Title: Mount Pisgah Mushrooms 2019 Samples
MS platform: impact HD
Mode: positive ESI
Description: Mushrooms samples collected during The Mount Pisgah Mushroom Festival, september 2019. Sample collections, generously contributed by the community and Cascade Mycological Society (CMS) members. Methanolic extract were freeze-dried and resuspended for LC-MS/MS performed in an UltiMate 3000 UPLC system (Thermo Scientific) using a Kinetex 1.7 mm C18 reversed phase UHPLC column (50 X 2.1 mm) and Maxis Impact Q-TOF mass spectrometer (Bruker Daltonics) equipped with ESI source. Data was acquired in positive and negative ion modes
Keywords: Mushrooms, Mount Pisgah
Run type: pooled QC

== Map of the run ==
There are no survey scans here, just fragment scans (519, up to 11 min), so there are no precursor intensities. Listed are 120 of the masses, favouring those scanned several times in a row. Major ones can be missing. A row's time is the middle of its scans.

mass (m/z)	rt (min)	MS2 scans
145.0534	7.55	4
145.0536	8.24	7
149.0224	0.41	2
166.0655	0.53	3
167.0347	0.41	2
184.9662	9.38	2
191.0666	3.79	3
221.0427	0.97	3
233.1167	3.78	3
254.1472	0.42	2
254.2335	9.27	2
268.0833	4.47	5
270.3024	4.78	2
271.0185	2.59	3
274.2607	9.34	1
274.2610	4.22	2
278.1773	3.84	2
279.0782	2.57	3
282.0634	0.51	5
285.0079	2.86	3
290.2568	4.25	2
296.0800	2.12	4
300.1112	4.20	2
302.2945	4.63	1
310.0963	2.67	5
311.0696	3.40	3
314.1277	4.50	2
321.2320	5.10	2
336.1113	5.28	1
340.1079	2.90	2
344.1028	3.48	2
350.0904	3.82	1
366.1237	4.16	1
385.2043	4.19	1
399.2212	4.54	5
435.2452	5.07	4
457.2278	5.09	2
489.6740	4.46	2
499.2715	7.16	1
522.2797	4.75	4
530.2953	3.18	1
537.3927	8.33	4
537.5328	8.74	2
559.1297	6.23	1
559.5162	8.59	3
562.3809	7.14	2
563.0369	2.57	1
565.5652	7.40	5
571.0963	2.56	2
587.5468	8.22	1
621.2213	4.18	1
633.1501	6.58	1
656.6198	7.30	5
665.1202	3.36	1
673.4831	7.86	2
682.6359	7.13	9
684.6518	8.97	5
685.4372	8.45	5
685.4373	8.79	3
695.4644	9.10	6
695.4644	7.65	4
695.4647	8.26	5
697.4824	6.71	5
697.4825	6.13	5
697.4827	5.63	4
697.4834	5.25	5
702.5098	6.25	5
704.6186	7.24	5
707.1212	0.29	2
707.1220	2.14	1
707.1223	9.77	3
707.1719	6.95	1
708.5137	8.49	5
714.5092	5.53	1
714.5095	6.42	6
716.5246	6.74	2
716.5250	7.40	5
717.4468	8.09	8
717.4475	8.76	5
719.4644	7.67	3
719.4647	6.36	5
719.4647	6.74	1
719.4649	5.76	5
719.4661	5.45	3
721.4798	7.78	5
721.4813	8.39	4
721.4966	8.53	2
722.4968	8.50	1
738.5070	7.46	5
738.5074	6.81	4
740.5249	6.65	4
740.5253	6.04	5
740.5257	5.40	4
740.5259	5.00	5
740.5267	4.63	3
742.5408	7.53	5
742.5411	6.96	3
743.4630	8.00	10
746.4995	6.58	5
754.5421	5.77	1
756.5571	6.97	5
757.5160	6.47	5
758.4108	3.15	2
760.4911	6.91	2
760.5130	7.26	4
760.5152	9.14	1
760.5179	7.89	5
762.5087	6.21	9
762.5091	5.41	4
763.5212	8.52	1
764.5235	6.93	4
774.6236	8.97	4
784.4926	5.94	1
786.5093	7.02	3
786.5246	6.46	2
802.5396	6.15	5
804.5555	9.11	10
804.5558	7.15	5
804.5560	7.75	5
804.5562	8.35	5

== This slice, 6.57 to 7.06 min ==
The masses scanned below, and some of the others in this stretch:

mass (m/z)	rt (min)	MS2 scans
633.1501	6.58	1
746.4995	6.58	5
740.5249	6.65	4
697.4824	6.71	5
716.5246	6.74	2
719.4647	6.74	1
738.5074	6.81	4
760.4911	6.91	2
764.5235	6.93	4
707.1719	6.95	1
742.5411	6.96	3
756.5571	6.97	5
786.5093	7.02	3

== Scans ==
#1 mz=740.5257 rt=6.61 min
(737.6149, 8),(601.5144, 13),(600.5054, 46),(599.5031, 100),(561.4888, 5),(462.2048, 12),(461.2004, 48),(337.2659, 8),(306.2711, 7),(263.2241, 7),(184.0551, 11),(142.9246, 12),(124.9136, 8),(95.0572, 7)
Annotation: PE 36:4, C41H74NO8P, [M+H]+; phosphatidylethanolamine by its class-specific fragments.
Peak formulas, by exact mass: m/z 561.4888 C36H65O4+ (loss of C5H10NO4P) | m/z 599.5031 C39H67O4+ (loss of C2H8NO4P)

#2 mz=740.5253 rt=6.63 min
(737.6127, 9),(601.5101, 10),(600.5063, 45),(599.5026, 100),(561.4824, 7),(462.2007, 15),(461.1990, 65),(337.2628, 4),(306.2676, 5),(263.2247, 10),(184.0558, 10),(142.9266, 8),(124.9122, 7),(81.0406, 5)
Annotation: phosphatidylethanolamine; PE 36:4; C41H74NO8P; [M+H]+.
Peak formulas, by exact mass: m/z 263.2247 C17H29NO+• | m/z 599.5026 C39H67O4+ (loss of C2H8NO4P)

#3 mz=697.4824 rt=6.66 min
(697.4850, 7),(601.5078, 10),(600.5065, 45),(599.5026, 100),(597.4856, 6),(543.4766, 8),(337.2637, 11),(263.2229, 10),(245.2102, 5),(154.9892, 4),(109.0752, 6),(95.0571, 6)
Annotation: C39H70O8P+; most likely C39H69O8P as [M+H]+. No structure assigned. Likely class: Glycerophospholipids.
Peak formulas, by exact mass: m/z 154.9892 C6H4O3P+ | m/z 245.2102 C14H29O3+ | m/z 263.2229 C14H31O4+ | m/z 543.4766 C36H63O3+ (loss of C3H7O5P) | m/z 597.4856 C39H65O4+ | m/z 599.5026 C39H67O4+ (loss of H3PO4) | m/z 697.4850 C39H70O8P+ (precursor)

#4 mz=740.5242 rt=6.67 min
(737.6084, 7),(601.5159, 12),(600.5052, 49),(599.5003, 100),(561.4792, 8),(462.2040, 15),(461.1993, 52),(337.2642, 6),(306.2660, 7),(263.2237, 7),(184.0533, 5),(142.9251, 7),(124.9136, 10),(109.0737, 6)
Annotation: Fragments are those of a phosphatidylethanolamine. Mass fits PE 36:4, C41H74NO8P, as [M+H]+.
Peak formulas, by exact mass: m/z 599.5003 C39H67O4+ (loss of C2H8NO4P) | m/z 601.5159 C39H69O4+ (loss of C2H6NO4P)

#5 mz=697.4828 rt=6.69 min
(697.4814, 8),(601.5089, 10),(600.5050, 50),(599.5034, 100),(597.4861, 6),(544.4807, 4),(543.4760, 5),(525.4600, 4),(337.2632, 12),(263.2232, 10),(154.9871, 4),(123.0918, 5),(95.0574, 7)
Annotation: C39H70O8P+; most likely C39H69O8P as [M+H]+. No structure assigned. Likely class: Glycerophospholipids.
Peak formulas, by exact mass: m/z 543.4760 C36H63O3+ (loss of C3H7O5P) | m/z 597.4861 C39H65O4+ | m/z 599.5034 C39H67O4+ (loss of H3PO4) | m/z 697.4814 C39H70O8P+ (precursor)

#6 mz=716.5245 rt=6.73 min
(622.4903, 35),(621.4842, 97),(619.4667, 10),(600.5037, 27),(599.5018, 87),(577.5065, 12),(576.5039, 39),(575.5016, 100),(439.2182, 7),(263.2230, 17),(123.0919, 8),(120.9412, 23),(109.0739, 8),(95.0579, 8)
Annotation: phosphatidylethanolamine; PE 34:2; C39H74NO8P; [M+H]+. Only the total of carbons and double bonds is known.
Peak formulas, by exact mass: m/z 263.2230 C14H31O4+ | m/z 575.5016 C37H67O4+ (loss of C2H8NO4P) | m/z 619.4667 C34H68O7P+ (loss of C5H7NO) | m/z 621.4842 C34H70O7P+ (loss of C5H5NO)

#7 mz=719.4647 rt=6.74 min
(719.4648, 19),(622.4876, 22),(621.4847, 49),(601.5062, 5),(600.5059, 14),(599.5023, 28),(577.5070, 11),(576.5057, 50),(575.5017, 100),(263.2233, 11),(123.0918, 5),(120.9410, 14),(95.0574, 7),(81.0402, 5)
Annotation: Appears at about the same time as scan 3, and the two masses fit one molecule, C39H69O8P, as [M+H]+ there and [M+Na]+ here. That would make the ion C39H69NaO8P+.

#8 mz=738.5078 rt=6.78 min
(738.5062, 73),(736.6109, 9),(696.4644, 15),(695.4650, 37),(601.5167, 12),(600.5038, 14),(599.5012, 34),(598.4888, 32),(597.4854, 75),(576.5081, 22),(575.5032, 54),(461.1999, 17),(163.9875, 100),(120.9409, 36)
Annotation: Elutes with scan 6, and together they fit one molecule, C39H74NO8P, as [M+H]+ there and [M+Na]+ here. Probably PE 34:2, C39H74NO8P, as [M+Na]+. This ion alone may not settle the call.
Peak formulas, by exact mass: m/z 599.5012 C37H68NaO4+ (loss of C2H6NO4P) | m/z 601.5167 C37H70NaO4+ (loss of C2H4NO4P) | m/z 695.4650 C37H69NaO8P+ (loss of C2H5N) | m/z 738.5062 C39H74NNaO8P+ (precursor)

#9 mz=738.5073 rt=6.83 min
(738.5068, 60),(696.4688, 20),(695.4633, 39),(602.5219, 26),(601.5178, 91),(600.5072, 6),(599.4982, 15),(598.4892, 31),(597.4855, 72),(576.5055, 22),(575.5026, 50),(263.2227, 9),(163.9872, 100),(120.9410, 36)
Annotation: Comes out with scan 6, and together they fit one molecule, C39H74NO8P, as [M+H]+ there and [M+Na]+ here. Probably PE 34:2, C39H74NO8P, as [M+Na]+. This ion alone may not settle the call.
Peak formulas, by exact mass: m/z 263.2227 C14H31O4+ | m/z 599.4982 C37H68NaO4+ (loss of C2H6NO4P) | m/z 601.5178 C37H70NaO4+ (loss of C2H4NO4P) | m/z 695.4633 C37H69NaO8P+ (loss of C2H5N) | m/z 738.5068 C39H74NNaO8P+ (precursor)

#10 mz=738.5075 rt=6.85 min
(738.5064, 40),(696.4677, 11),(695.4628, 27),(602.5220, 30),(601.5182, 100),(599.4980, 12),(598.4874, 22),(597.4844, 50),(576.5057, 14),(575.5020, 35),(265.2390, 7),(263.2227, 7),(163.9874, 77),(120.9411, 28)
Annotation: Elutes with scan 6, and the two masses fit one molecule, C39H74NO8P, as [M+H]+ there and [M+Na]+ here. Probably PE 34:2, C39H74NO8P, as [M+Na]+. This ion alone may not settle the call.
Peak formulas, by exact mass: m/z 263.2227 C14H31O4+ | m/z 597.4844 C37H66NaO4+ (loss of C2H8NO4P) | m/z 599.4980 C37H68NaO4+ (loss of C2H6NO4P) | m/z 601.5182 C37H70NaO4+ (loss of C2H4NO4P) | m/z 695.4628 C37H69NaO8P+ (loss of C2H5N) | m/z 738.5064 C39H74NNaO8P+ (precursor)

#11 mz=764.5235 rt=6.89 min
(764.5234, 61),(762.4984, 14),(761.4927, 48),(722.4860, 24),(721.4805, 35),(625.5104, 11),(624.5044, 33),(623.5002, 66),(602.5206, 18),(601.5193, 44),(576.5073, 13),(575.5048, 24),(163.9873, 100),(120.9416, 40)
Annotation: Probably PE 36:3, C41H76NO8P, as [M+Na]+. This ion alone may not settle the call.
Peak formulas, by exact mass: m/z 575.5048 C37H67O4+ (loss of C4H9NNaO4P) | m/z 623.5002 C39H68NaO4+ (loss of C2H8NO4P) | m/z 721.4805 C39H71NaO8P+ (loss of C2H5N) | m/z 722.4860 C39H72NaO8P+• | m/z 764.5234 C41H76NNaO8P+ (precursor)

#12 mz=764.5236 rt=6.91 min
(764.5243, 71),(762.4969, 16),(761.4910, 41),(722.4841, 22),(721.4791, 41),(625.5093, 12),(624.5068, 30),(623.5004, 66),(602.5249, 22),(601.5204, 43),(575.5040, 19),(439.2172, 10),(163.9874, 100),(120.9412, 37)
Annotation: Probably PE 36:3, C41H76NO8P, as [M+Na]+. This ion alone may not settle the call.
Peak formulas, by exact mass: m/z 601.5204 C39H69O4+ (loss of C2H7NNaO4P) | m/z 623.5004 C39H68NaO4+ (loss of C2H8NO4P) | m/z 721.4791 C39H71NaO8P+ (loss of C2H5N) | m/z 722.4841 C39H72NaO8P+• | m/z 764.5243 C41H76NNaO8P+ (precursor)

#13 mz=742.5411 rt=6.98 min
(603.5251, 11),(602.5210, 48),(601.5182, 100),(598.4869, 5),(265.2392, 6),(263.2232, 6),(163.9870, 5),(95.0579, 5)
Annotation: Elutes with scan 11, and together they fit one molecule, C41H76NO8P, as [M+Na]+ there and [M+H]+ here. [M+H]+ of PE 36:3, C41H76NO8P (rule-based lipid annotation). Only the total of carbons and double bonds is known.
Peak formulas, by exact mass: m/z 601.5182 C39H69O4+ (loss of C2H8NO4P)

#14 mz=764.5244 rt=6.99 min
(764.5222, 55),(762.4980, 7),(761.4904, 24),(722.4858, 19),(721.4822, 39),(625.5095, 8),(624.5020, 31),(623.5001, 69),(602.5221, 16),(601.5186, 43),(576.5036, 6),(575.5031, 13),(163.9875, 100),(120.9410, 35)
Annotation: Tentative composition C41H76NNaO8P+. This ion alone may not settle the call.
Peak formulas, by exact mass: m/z 623.5001 C39H68NaO4+ (loss of C2H8NO4P) | m/z 764.5222 C41H76NNaO8P+ (precursor)

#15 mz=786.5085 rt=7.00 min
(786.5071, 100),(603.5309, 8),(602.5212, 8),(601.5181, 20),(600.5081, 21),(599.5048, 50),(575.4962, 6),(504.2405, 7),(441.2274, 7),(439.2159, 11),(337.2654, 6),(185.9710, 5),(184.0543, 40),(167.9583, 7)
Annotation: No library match. Formula: undetermined.

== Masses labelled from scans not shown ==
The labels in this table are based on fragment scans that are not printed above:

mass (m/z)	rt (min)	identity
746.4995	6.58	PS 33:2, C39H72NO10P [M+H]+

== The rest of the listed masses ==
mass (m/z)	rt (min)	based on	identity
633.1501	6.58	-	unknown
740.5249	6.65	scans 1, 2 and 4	PE 36:4, C41H74NO8P [M+H]+
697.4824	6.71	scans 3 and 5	probably C39H69O8P [M+H]+
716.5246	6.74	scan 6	PE 34:2, C39H74NO8P [M+H]+
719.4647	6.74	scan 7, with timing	probably [M+Na]+ of the molecule that gives 697.4824 (C39H69O8P)
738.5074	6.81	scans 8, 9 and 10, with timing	probably [M+Na]+ of the molecule that gives 716.5246 (PE 34:2)
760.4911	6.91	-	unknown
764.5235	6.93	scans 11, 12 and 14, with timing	probably [M+Na]+ of the molecule that gives 742.5411 (PE 36:3)
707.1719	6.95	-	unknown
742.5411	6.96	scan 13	PE 36:3, C41H76NO8P [M+H]+
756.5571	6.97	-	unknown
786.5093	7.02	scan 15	unknown

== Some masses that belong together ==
- At 6.71 min, 2 masses probably come from one molecule, C39H69O8P: 697.4824 [M+H]+ and 719.4647 [M+Na]+.
- At 6.74 min, 2 masses probably come from one molecule, PE 34:2 (C39H74NO8P): 716.5246 [M+H]+ and 738.5074 [M+Na]+.
- At 6.96 min, 2 masses probably come from one molecule, PE 36:3 (C41H76NO8P): 742.5411 [M+H]+ and 764.5235 [M+Na]+.